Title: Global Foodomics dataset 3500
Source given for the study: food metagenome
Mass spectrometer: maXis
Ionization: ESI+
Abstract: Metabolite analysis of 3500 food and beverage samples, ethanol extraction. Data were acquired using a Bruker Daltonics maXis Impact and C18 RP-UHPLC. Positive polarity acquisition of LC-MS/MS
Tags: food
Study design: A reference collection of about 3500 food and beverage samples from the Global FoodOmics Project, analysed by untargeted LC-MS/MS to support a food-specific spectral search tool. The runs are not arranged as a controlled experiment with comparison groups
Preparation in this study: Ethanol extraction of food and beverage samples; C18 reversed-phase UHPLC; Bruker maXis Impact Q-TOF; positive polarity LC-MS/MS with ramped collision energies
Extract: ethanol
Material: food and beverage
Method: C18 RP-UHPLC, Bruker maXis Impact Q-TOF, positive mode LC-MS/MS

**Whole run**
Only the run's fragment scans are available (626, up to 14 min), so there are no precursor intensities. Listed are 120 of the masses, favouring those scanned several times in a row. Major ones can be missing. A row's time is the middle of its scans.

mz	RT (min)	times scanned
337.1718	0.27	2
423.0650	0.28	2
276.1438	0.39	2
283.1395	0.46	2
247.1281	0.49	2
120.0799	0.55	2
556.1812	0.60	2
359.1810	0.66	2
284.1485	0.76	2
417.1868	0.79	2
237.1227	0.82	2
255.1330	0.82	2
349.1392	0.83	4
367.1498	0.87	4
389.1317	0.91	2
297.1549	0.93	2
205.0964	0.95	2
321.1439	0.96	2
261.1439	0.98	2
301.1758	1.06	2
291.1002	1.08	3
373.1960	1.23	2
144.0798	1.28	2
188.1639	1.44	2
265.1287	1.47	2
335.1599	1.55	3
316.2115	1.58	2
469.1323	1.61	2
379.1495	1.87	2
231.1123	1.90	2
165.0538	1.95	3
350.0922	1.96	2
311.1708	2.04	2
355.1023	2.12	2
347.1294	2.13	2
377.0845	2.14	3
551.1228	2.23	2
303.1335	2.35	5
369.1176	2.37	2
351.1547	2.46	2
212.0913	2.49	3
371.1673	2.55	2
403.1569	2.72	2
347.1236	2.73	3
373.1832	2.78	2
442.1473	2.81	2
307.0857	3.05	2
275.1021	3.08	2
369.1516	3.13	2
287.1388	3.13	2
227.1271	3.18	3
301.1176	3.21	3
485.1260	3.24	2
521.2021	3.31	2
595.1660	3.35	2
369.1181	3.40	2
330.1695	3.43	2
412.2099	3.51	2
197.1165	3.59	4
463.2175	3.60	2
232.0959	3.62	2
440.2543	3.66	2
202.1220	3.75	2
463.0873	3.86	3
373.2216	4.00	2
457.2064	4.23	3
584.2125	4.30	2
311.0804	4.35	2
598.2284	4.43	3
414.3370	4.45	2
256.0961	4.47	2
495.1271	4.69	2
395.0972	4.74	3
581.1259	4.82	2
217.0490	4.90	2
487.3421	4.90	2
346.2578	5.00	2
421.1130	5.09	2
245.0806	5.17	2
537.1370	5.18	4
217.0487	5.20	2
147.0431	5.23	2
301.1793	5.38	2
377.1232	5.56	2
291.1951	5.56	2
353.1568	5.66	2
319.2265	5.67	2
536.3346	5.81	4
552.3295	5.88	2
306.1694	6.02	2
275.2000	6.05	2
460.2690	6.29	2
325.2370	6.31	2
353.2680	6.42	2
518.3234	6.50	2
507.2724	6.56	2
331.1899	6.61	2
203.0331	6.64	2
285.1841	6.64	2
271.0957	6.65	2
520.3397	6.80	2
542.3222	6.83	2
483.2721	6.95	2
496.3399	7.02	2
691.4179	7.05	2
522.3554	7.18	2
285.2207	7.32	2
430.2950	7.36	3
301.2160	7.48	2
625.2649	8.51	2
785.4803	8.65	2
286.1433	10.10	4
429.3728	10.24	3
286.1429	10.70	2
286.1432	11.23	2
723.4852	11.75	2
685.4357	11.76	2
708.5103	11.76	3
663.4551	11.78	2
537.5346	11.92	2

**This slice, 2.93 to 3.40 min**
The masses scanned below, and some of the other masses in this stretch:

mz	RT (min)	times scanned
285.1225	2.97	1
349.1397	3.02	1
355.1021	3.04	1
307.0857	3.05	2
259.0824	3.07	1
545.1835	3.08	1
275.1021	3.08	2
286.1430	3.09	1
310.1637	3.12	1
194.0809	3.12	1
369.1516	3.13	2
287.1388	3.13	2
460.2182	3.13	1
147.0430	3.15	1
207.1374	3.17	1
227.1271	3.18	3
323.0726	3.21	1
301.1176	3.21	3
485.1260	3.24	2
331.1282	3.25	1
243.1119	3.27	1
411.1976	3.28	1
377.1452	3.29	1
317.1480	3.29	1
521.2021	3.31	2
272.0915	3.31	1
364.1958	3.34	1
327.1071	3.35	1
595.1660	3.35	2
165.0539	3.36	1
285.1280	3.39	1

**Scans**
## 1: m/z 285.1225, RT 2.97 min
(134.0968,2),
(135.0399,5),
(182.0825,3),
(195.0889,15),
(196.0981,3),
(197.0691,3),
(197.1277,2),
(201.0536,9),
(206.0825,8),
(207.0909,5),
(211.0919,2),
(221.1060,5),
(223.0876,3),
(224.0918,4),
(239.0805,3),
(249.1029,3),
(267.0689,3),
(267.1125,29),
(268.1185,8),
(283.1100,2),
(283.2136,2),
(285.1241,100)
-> Composition C16H17N2O3+; not identified further. Estimated probability 0.99.
Fragment ions:
134.0968: C9H12N+
182.0825: C12H10N2+•
195.0889: C10H13NO3+•
196.0981: C13H12N2+•
197.0691: C12H9N2O+ loss of C4H8O2
201.0536: C12H9O3+ loss of C4H8N2
206.0825: C14H10N2+•
207.0909: C14H11N2+ loss of C2H6O3
221.1060: C15H13N2+ loss of CH2O2 + H2O
224.0918: C14H12N2O+•
239.0805: C14H11N2O2+ loss of C2H6O
267.1125: C16H15N2O2+ loss of H2O
285.1241: C16H17N2O3+ (precursor)

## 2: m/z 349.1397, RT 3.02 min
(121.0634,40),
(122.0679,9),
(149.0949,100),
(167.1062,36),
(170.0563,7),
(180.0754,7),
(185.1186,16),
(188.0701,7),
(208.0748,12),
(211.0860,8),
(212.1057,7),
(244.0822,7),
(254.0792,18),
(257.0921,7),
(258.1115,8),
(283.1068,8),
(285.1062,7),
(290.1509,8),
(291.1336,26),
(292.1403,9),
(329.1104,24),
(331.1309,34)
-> Ion formula probably C17H21N2O6+. A better scan would help confirm this. Estimated probability 0.69.
Fragment ions:
121.0634: C8H9O+
149.0949: C10H13O+
167.1062: C10H15O2+
185.1186: C13H15N+•
188.0701: C11H10NO2+
208.0748: C14H10NO+
211.0860: C13H11N2O+
212.1057: C14H14NO+
254.0792: C15H12NO3+
257.0921: C14H13N2O3+ loss of C3H8O3
258.1115: C15H16NO3+ loss of C2H5NO3
283.1068: C16H15N2O3+
285.1062: C12H17N2O6+ loss of C5H4
291.1336: C15H19N2O4+ loss of C2H2O2

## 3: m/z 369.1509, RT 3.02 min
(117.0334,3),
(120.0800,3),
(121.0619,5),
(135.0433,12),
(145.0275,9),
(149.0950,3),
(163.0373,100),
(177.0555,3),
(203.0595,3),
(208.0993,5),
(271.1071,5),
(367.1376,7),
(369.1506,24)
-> Ion formula probably C16H26NaO8+. Another ion of the same compound would help confirm this. Estimated probability 0.51.
Fragment ions:
121.0619: C6H10NaO+
135.0433: C8H7O2+
145.0275: C9H5O2+
163.0373: C9H7O3+
369.1506: C16H26NaO8+ (precursor)

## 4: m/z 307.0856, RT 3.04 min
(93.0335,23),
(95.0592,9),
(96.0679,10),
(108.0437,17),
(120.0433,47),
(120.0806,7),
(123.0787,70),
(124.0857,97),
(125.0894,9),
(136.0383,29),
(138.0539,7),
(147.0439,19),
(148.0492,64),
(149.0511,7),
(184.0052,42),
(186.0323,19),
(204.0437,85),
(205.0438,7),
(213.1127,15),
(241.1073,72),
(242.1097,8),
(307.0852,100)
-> [M+H]+ of C13H14N4O3S, probably Cc1cc(C)nc(NS(=O)(=O)c2ccc(NC=O)cc2)n1. Estimated probability 0.72. Class: Benzene and substituted derivatives.
Candidates for C13H14N4O3S [M+H]+, with the chance of each:
Cc1cc(C)nc(NS(=O)(=O)c2ccc(NC=O)cc2)n1, p=0.72
something else, p=0.28
Fragment ions:
93.0335: C6H5O+
95.0592: C5H7N2+
108.0437: C6H6NO+
120.0433: C7H6NO+
120.0806: C8H10N+
124.0857: C6H10N3+
136.0383: C7H6NO2+
138.0539: C7H8NO2+
147.0439: C9H7O2+
148.0492: C7H6N3O+
184.0052: C7H6NO3S+
186.0323: C6H8N3O2S+
204.0437: C6H10N3O3S+
213.1127: C12H13N4+ loss of CH2O3S
241.1073: C13H13N4O+ loss of H2O2S
307.0852: C13H15N4O3S+ (precursor)

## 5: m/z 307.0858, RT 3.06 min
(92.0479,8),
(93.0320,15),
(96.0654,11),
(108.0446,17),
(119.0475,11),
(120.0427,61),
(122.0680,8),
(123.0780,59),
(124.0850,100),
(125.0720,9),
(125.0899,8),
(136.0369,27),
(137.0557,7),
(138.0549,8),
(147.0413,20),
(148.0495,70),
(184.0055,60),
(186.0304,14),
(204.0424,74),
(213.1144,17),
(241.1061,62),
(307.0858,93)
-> [M+H]+ of C13H14N4O3S, probably Cc1cc(C)nc(NS(=O)(=O)c2ccc(NC=O)cc2)n1. Estimated probability 0.72. Class: Benzene and substituted derivatives.
Candidates for C13H14N4O3S [M+H]+, with the chance of each:
Cc1cc(C)nc(NS(=O)(=O)c2ccc(NC=O)cc2)n1, p=0.72
something else, p=0.28
Fragment ions:
92.0479: C6H6N+
93.0320: C6H5O+
108.0446: C6H6NO+
119.0475: C8H7O+
120.0427: C7H6NO+
123.0780: C6H9N3+•
124.0850: C6H10N3+
136.0369: C5H4N4O+•
138.0549: C7H8NO2+
147.0413: C7H5N3O+•
148.0495: C7H6N3O+
184.0055: C7H6NO3S+
186.0304: C11H6O3+•
204.0424: C6H10N3O3S+
241.1061: C13H13N4O+ loss of H2O2S
307.0858: C13H15N4O3S+ (precursor)

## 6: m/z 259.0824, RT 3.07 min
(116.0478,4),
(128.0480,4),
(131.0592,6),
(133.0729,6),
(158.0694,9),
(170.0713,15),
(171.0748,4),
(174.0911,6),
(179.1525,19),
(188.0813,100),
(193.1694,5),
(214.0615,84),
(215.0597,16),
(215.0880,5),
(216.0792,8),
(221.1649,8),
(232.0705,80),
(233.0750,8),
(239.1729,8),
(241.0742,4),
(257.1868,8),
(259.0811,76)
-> C12H11N4O3+; most likely C12H10N4O3 as [M+H]+. No structure assigned. Estimated probability 0.95. Class: Pteridines and derivatives.
Candidates for C12H10N4O3 [M+H]+, with the chance of each:
11-hydroxylumichrome, Cc1cc2nc3[nH]c(=O)[nH]c(=O)c3nc2cc1CO, p=0.30
8-(hydroxymethyl)-7-methyl-1H-benzo[g]pteridine-2,4-dione, Cc1cc2nc3c(=O)[nH]c(=O)nc-3[nH]c2cc1CO (in silico), p=0.06
something else, p=0.64
Fragment ions:
116.0478: C8H6N+
131.0592: C8H7N2+
158.0694: C9H8N3+
170.0713: C10H8N3+ loss of C2H3NO3
188.0813: C10H10N3O+ loss of C2HNO2
214.0615: C11H8N3O2+ loss of CH3NO
232.0705: C11H10N3O3+ loss of HCN
259.0811: C12H11N4O3+ (precursor)

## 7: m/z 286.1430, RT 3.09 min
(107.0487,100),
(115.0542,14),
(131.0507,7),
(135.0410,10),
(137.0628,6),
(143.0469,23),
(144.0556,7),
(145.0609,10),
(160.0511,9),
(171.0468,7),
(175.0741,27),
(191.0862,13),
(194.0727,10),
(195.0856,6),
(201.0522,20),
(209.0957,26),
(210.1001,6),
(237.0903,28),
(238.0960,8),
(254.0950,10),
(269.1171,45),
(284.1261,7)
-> Tentative: Coclaurine (C17H19NO3, [M+H]+), COc1cc2c(cc1O)C(Cc1ccc(O)cc1)NCC2, or a close isomer.
Fragment ions:
107.0487: C7H7O+
115.0542: C9H7+
175.0741: C11H11O2+
194.0727: C14H10O+•
209.0957: C15H13O+ loss of C2H7NO2
237.0903: C16H13O2+
269.1171: C17H17O3+ loss of NH3

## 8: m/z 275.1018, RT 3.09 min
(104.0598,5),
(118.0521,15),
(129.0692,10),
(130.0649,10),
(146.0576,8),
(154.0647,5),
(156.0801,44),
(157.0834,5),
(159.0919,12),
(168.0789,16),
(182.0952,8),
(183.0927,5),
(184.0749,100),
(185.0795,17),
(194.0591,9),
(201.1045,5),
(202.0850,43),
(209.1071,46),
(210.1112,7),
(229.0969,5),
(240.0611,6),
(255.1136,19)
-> Best formula C14H14N2O4 as [M+H]+; not identified further.
Fragment ions:
118.0521: C7H6N2+•
129.0692: C10H9+
130.0649: C9H8N+
154.0647: C11H8N+
156.0801: C11H10N+
159.0919: C10H11N2+
168.0789: C12H10N+
182.0952: C13H12N+ loss of CH3NO4
184.0749: C12H10NO+ loss of C2H5NO3
194.0591: C13H8NO+
202.0850: C12H12NO2+ loss of C2H3NO2
229.0969: C13H13N2O2+ loss of CH2O2

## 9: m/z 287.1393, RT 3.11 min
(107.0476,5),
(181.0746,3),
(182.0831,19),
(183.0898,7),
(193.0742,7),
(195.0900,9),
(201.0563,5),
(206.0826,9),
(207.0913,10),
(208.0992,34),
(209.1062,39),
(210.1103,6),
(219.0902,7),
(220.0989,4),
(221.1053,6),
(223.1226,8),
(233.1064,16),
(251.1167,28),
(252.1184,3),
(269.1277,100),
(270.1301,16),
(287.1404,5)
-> C16H19N2O3+; most likely C16H18N2O3 as [M+H]+. No structure assigned. Estimated probability 0.99. Class: Harmala alkaloids.
Candidates for C16H18N2O3 [M+H]+, with the chance of each:
5-(9H-pyrido[3,4-b]indol-1-yl)pentane-1,2,5-triol, OCC(O)CCC(O)c1nccc2c1[nH]c1ccccc12 (in silico), p=0.07
CC(C(O)CO)C(O)c1nccc2c1[nH]c1ccccc12 (in silico), p=0.05
OCC(O)C(O)CCc1nccc2c1[nH]c1ccccc12 (in silico), p=0.03
something else, p=0.85
Fragment ions:
107.0476: C7H7O+
182.0831: C12H10N2+•
183.0898: C12H11N2+
193.0742: C13H9N2+
195.0900: C13H11N2+ loss of C3H8O3
207.0913: C14H11N2+
208.0992: C14H12N2+•
209.1062: C14H13N2+ loss of C2H6O3
219.0902: C15H11N2+
221.1053: C15H13N2+
223.1226: C15H15N2+ loss of CH2O2 + H2O
233.1064: C16H13N2+ loss of 3 H2O
251.1167: C16H15N2O+ loss of 2 H2O
269.1277: C16H17N2O2+ loss of H2O
287.1404: C16H19N2O3+ (precursor)

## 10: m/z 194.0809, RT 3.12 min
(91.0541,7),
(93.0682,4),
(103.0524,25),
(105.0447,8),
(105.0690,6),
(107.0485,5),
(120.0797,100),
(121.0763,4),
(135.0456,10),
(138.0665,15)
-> [M+H]+ of C10H11NO3; best candidate, uncertain: N-Formyl-phenylalanine, O=CNC(Cc1ccccc1)C(=O)O. Estimated probability 0.65.
Candidates for C10H11NO3 [M+H]+, with the chance of each:
N-Formyl-phenylalanine, O=CNC(Cc1ccccc1)C(=O)O, p=0.65
(2-formamido-1-phenylethyl) formate, O=CNCC(OC=O)c1ccccc1, p=0.03
something else, p=0.32
Fragment ions:
91.0541: C7H7+
103.0524: C8H7+ loss of C2H5NO3
105.0690: C8H9+ loss of C2H3NO3
107.0485: C7H7O+ loss of C3H5NO2
120.0797: C8H10N+ loss of C2H2O3
138.0665: C8H10O2+•

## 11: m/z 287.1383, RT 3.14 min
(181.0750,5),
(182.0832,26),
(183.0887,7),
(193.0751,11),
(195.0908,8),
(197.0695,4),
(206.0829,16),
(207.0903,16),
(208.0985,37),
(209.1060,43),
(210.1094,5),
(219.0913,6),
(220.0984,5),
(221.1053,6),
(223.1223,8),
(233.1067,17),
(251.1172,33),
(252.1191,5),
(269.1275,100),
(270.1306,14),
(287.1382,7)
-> C16H19N2O3+; most likely C16H18N2O3 as [M+H]+. No structure assigned. Estimated probability 1.00. Class: Harmala alkaloids.
Candidates for C16H18N2O3 [M+H]+, with the chance of each:
5-(9H-pyrido[3,4-b]indol-1-yl)pentane-1,2,5-triol, OCC(O)CCC(O)c1nccc2c1[nH]c1ccccc12 (in silico), p=0.07
CC(C(O)CO)C(O)c1nccc2c1[nH]c1ccccc12 (in silico), p=0.05
OCC(O)C(O)CCc1nccc2c1[nH]c1ccccc12 (in silico), p=0.03
something else, p=0.85
Fragment ions:
181.0750: C12H9N2+
182.0832: C12H10N2+•
193.0751: C13H9N2+
195.0908: C13H11N2+ loss of C3H8O3
197.0695: C12H9N2O+ loss of C4H10O2
206.0829: C14H10N2+•
207.0903: C14H11N2+
208.0985: C14H12N2+•
209.1060: C14H13N2+ loss of C2H6O3
219.0913: C15H11N2+
221.1053: C15H13N2+
223.1223: C15H15N2+ loss of CH2O2 + H2O
233.1067: C16H13N2+ loss of 3 H2O
251.1172: C16H15N2O+ loss of 2 H2O
269.1275: C16H17N2O2+ loss of H2O
287.1382: C16H19N2O3+ (precursor)

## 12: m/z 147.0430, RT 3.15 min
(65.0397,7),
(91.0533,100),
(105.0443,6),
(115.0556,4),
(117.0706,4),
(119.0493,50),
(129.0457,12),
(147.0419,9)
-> Composition C9H7O2+; not identified further. Estimated probability 1.00.
Fragment ions:
91.0533: C7H7+ loss of C2O2
119.0493: C8H7O+ loss of CO
147.0419: C9H7O2+ (precursor)

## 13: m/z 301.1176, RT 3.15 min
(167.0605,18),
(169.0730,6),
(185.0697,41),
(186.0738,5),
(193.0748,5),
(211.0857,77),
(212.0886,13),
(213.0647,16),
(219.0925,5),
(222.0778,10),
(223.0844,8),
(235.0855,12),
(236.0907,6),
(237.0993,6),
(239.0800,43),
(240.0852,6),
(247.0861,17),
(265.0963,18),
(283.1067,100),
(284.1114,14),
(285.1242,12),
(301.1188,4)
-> [M+H]+ of C16H16N2O4; best candidate, uncertain: 3,4,5-trihydroxy-1-(9H-pyrido[3,4-b]indol-1-yl)pentan-1-one, O=C(CC(O)C(O)CO)c1nccc2c1[nH]c1ccccc12. Estimated probability 0.53. Class: Harmala alkaloids.
Candidates for C16H16N2O4 [M+H]+, with the chance of each:
3,4,5-trihydroxy-1-(9H-pyrido[3,4-b]indol-1-yl)pentan-1-one, O=C(CC(O)C(O)CO)c1nccc2c1[nH]c1ccccc12, p=0.53
something else, p=0.47
Fragment ions:
167.0605: C11H7N2+
185.0697: C11H9N2O+
193.0748: C13H9N2+
211.0857: C13H11N2O+ loss of C3H6O3
213.0647: C12H9N2O2+ loss of C4H8O2
223.0844: C14H11N2O+ loss of C2H6O3
235.0855: C15H11N2O+
236.0907: C12H14NO4+ loss of C4H3N
237.0993: C15H13N2O+ loss of CH2O2 + H2O
239.0800: C14H11N2O2+ loss of C2H6O2
247.0861: C16H11N2O+ loss of 3 H2O
265.0963: C16H13N2O2+ loss of 2 H2O
283.1067: C16H15N2O3+ loss of H2O
301.1188: C16H17N2O4+ (precursor)

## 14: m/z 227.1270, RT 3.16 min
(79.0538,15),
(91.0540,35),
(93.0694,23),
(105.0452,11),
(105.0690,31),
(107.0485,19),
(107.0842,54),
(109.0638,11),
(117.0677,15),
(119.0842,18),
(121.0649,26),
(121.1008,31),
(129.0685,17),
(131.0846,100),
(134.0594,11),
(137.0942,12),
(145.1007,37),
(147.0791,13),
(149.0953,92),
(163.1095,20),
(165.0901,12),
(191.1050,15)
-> 12-hydroxyjasmonic acid, C12H18O4, [M+H]+, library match (level 2). SMILES C(C=CCCO)C1C(=O)CCC1CC(=O)O Isomers are not excluded. Class: Lipids and lipid-like molecules / Fatty Acyls.
Fragment ions:
79.0538: C6H7+
91.0540: C7H7+
93.0694: C7H9+
105.0690: C8H9+
107.0485: C7H7O+
107.0842: C8H11+
109.0638: C7H9O+
119.0842: C9H11+
121.0649: C8H9O+
121.1008: C9H13+
129.0685: C10H9+
131.0846: C10H11+
137.0942: C9H13O+ loss of C3H6O3
145.1007: C11H13+
147.0791: C10H11O+
149.0953: C10H13O+ loss of C2H6O3
163.1095: C11H15O+ loss of CH2O2 + H2O
165.0901: C10H13O2+ loss of C2H6O2
191.1050: C12H15O2+ loss of 2 H2O

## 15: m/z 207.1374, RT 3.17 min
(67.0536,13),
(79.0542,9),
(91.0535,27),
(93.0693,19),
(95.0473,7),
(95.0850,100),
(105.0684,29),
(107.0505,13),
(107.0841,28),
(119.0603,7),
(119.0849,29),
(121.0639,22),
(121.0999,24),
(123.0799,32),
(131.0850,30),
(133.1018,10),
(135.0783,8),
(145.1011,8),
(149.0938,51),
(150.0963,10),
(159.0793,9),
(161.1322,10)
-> Composition C13H19O2+; not identified further. Estimated probability 1.00.
Fragment ions:
67.0536: C5H7+
79.0542: C6H7+
91.0535: C7H7+
93.0693: C7H9+
95.0473: C6H7O+
95.0850: C7H11+
105.0684: C8H9+
107.0841: C8H11+
119.0849: C9H11+ loss of C4H8O2
121.0639: C8H9O+ loss of C5H10O
121.0999: C9H13+ loss of C4H6O2
123.0799: C8H11O+ loss of C5H8O
131.0850: C10H11+ loss of C3H8O2
145.1011: C11H13+ loss of C2H6O2
159.0793: C11H11O+
161.1322: C12H17+ loss of CH2O2

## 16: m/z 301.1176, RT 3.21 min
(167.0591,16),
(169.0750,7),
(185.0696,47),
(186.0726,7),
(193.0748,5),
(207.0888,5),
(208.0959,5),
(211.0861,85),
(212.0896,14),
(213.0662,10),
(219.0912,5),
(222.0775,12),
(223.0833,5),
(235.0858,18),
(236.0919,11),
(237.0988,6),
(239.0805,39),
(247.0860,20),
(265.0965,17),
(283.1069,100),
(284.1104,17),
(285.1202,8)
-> [M+H]+ of C16H16N2O4; best candidate, uncertain: 3,4,5-trihydroxy-1-(9H-pyrido[3,4-b]indol-1-yl)pentan-1-one, O=C(CC(O)C(O)CO)c1nccc2c1[nH]c1ccccc12. Estimated probability 0.53. Class: Harmala alkaloids.
Candidates for C16H16N2O4 [M+H]+, with the chance of each:
3,4,5-trihydroxy-1-(9H-pyrido[3,4-b]indol-1-yl)pentan-1-one, O=C(CC(O)C(O)CO)c1nccc2c1[nH]c1ccccc12, p=0.53
something else, p=0.47
Fragment ions:
167.0591: C11H7N2+
169.0750: C11H9N2+
185.0696: C11H9N2O+
193.0748: C13H9N2+
207.0888: C14H11N2+ loss of C2H6O4
208.0959: C11H14NO3+ loss of C5H3NO
211.0861: C13H11N2O+ loss of C3H6O3
213.0662: C12H9N2O2+ loss of C4H8O2
219.0912: C15H11N2+
222.0775: C14H10N2O+•
235.0858: C15H11N2O+
236.0919: C12H14NO4+ loss of C4H3N
239.0805: C14H11N2O2+ loss of C2H6O2
247.0860: C16H11N2O+ loss of 3 H2O
265.0965: C16H13N2O2+ loss of 2 H2O
283.1069: C16H15N2O3+ loss of H2O

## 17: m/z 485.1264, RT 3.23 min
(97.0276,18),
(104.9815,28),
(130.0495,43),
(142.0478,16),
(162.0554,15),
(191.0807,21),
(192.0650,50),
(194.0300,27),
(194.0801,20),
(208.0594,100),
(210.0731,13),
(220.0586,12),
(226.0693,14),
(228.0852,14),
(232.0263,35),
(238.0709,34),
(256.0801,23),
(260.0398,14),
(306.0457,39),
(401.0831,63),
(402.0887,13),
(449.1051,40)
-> Losses from the precursor: 2 H2O to 449.1051. Small ions: 130.0495 C5H8NO3+.

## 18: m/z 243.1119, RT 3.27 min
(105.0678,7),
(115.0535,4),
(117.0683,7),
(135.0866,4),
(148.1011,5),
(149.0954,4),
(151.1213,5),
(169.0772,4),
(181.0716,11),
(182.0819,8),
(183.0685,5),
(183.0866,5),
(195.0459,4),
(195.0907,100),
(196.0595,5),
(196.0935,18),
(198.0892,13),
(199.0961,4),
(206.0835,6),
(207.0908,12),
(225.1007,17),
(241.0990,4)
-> C14H15N2O2+; most likely C14H14N2O2 as [M+H]+. No structure assigned. Estimated probability 0.94.
Candidates for C14H14N2O2 [M+H]+, with the chance of each:
Fusarindole C, OCCC(O)c1nccc2c1[nH]c1ccccc12, p=0.45
2-(10-hydroxyphenazin-5-yl)ethanol, OCCN1c2ccccc2N(O)c2ccccc21, p=0.13
Cordysinin E, OCC(O)Cc1nccc2c1[nH]c1ccccc12, p=0.05
something else, p=0.37
Fragment ions:
115.0535: C9H7+
117.0683: C9H9+
195.0907: C13H11N2+ loss of CH4O2
198.0892: C13H12NO+ loss of CH3NO
207.0908: C14H11N2+ loss of 2 H2O
225.1007: C14H13N2O+ loss of H2O

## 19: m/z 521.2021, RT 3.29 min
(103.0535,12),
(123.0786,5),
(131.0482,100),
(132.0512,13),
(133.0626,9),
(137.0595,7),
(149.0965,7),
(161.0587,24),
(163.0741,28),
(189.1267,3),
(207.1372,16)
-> Composition C26H33O11+; not identified further. Estimated probability 1.00.
Fragment ions:
103.0535: C8H7+
123.0786: C8H11O+
131.0482: C9H7O+
137.0595: C8H9O2+
161.0587: C10H9O2+
163.0741: C10H11O2+
207.1372: C13H19O2+

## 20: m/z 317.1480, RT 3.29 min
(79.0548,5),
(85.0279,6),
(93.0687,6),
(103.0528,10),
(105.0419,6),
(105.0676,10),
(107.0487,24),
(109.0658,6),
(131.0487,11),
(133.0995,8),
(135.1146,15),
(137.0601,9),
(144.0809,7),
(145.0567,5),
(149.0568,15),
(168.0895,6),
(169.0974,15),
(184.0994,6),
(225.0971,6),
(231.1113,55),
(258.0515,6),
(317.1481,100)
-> Small ions: 144.0809 C10H10N+, 137.0601 C8H9O2+, 85.0279 C4H5O2+, 79.0548 C6H7+.

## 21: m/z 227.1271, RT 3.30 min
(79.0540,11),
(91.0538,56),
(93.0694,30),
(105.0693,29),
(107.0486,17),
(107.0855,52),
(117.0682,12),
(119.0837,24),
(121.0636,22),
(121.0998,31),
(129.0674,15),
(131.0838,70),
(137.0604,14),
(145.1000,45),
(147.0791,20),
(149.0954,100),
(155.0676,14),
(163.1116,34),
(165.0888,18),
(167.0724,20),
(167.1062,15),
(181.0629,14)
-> Level 3: C12H18O4 | [M+H]+ | 12-hydroxyjasmonic acid or isomer | C(=CCCO)CC1C(=O)CCC1CC(=O)O.
Fragment ions:
79.0540: C6H7+
91.0538: C7H7+
93.0694: C7H9+
105.0693: C8H9+
107.0486: C7H7O+
107.0855: C8H11+
117.0682: C9H9+
119.0837: C9H11+
121.0636: C8H9O+
121.0998: C9H13+
131.0838: C10H11+
145.1000: C11H13+
147.0791: C10H11O+
149.0954: C10H13O+ loss of C2H6O3
163.1116: C11H15O+ loss of CH2O2 + H2O
165.0888: C10H13O2+ loss of C2H6O2
167.1062: C10H15O2+ loss of C2H4O2

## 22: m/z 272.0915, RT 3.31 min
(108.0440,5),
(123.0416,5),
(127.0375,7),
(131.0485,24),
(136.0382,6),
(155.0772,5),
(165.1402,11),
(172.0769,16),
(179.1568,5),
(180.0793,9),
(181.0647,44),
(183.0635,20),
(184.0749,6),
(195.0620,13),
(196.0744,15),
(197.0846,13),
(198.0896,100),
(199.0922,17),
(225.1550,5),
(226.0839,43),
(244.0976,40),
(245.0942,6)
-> C15H14NO4+; most likely C15H13NO4 as [M+H]+. No structure assigned. Estimated probability 0.90.
Fragment ions:
108.0440: C6H6NO+
127.0375: C6H7O3+
131.0485: C9H7O+
136.0382: C7H6NO2+
180.0793: C13H10N+ loss of C2H4O4
181.0647: C13H9O+ loss of C2H5NO3
183.0635: C9H11O4+ loss of C6H3N
184.0749: C12H10NO+ loss of C3H4O3
196.0744: C13H10NO+ loss of C2H4O3
198.0896: C13H12NO+ loss of C2H2O3
226.0839: C14H12NO2+ loss of CH2O2

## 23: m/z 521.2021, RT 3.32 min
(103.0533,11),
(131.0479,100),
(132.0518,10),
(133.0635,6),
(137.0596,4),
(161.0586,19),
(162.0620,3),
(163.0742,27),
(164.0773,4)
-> Composition C26H33O11+; not identified further. Estimated probability 1.00.
Fragment ions:
103.0533: C8H7+
131.0479: C9H7O+
133.0635: C9H9O+
161.0586: C10H9O2+
163.0742: C10H11O2+

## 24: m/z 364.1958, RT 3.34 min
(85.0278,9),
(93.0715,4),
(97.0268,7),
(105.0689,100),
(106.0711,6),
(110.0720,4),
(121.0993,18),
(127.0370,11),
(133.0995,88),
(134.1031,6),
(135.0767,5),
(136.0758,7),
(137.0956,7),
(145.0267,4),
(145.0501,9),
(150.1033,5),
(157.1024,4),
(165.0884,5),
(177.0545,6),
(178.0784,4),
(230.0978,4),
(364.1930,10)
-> C16H30NO8+; most likely C16H26O8 as [M+NH4]+. No structure assigned. A better scan would help confirm this. Estimated probability 0.77.
Fragment ions:
85.0278: C4H5O2+
97.0268: C5H5O2+
105.0689: C8H9+
121.0993: C9H13+
127.0370: C6H7O3+
133.0995: C10H13+
137.0956: C9H13O+
177.0545: C10H9O3+
364.1930: C16H30NO8+ (precursor)

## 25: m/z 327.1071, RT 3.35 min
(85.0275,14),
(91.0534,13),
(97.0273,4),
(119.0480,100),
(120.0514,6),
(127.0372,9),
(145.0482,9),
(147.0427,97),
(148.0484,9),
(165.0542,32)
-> [M+H]+ of C15H18O8; probably Coumaroyl Hexoside, O=C(C=Cc1ccc(O)cc1)OC1OC(CO)C(O)C(O)C1O or a near isomer. Estimated probability 0.76. Class: Cinnamic acids and derivatives.
Candidates for C15H18O8 [M+H]+, with the chance of each:
Coumaroyl Hexoside, O=C(C=Cc1ccc(O)cc1)OC1OC(CO)C(O)C(O)C1O, p=0.16
O=C(O)C=Cc1ccc(OC2OC(CO)C(O)C(O)C2O)cc1, p=0.07
O=C(C=Cc1ccccc1O)OC1OC(CO)C(O)C(O)C1O, p=0.04
O=C(C=Cc1ccc(O)cc1)OCC1OC(O)C(O)C(O)C1O, p=0.03
O=c1ccc2c(o1)CC(OC1OC(CO)C(O)C(O)C1O)C=C2, p=0.03
something else, p=0.67
Fragment ions:
85.0275: C4H5O2+
91.0534: C7H7+
97.0273: C5H5O2+
119.0480: C8H7O+
127.0372: C6H7O3+
145.0482: C6H9O4+
147.0427: C9H7O2+
165.0542: C9H9O3+

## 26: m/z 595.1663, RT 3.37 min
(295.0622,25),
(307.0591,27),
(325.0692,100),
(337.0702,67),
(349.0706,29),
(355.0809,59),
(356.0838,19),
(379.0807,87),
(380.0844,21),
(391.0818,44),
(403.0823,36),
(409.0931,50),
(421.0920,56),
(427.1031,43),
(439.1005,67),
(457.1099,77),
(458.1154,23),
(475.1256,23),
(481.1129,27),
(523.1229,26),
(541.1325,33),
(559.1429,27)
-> Neutral formula C27H30O15 ([M+H]+); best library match Vicenin 2, SMILES O=c1cc(-c2ccc(O)cc2)oc2c(C3OC(CO)C(O)C(O)C3O)c(O)c(C3OC(CO)C(O)C(O)C3O)c(O)c12. The isomer 5,7-dihydroxy-3-(4-hydroxyphenyl)-6,8-bis[3,4,5-trihydroxy-6-(hydroxymethyl)oxan-2-yl]chromen-4-one (O=c1c(-c2ccc(O)cc2)coc2c(C3OC(CO)C(O)C(O)C3O)c(O)c(C3OC(CO)C(O)C(O)C3O)c(O)c12) fits about as well.
Fragment ions:
295.0622: C10H15O10+
307.0591: C18H11O5+
325.0692: C18H13O6+
337.0702: C19H13O6+
355.0809: C19H15O7+
391.0818: C15H19O12+
403.0823: C16H19O12+
409.0931: C15H21O13+
421.0920: C16H21O13+
457.1099: C23H21O10+
523.1229: C27H23O11+
541.1325: C27H25O12+ loss of 3 H2O
559.1429: C27H27O13+ loss of 2 H2O

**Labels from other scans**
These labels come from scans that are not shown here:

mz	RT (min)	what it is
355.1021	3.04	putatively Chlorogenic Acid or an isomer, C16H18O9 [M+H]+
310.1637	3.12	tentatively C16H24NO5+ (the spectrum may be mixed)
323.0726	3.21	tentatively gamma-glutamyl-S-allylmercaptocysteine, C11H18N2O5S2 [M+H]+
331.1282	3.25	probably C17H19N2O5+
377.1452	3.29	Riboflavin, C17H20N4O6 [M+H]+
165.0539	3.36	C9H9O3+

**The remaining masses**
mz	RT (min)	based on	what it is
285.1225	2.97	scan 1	C16H17N2O3+
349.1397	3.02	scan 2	tentatively C17H21N2O6+
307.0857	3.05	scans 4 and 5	likely Cc1cc(C)nc(NS(=O)(=O)c2ccc(NC=O)cc2)n1, C13H14N4O3S [M+H]+
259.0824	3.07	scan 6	probably C12H10N4O3 [M+H]+
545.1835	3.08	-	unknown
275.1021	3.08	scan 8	probably C14H14N2O4 [M+H]+
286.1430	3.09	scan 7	tentatively Coclaurine or an isomer, C17H19NO3 [M+H]+
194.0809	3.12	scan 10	tentatively N-Formyl-phenylalanine, C10H11NO3 [M+H]+
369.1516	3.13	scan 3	tentatively C16H26NaO8+
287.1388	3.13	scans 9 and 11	probably C16H18N2O3 [M+H]+
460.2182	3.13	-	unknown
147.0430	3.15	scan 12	C9H7O2+
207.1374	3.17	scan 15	C13H19O2+
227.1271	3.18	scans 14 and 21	putatively 12-hydroxyjasmonic acid, C12H18O4 [M+H]+
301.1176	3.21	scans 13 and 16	tentatively 3,4,5-trihydroxy-1-(9H-pyrido[3,4-b]indol-1-yl)pentan-1-one, C16H16N2O4 [M+H]+
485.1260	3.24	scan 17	unknown
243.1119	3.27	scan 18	probably C14H14N2O2 [M+H]+
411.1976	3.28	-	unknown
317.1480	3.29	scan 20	unknown
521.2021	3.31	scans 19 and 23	C26H33O11+
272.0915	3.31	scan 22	probably C15H13NO4 [M+H]+
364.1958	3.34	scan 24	probably C16H26O8 [M+NH4]+
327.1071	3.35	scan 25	likely Coumaroyl Hexoside or an isomer, C15H18O8 [M+H]+
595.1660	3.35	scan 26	putatively Vicenin 2 or an isomer, C27H30O15 [M+H]+
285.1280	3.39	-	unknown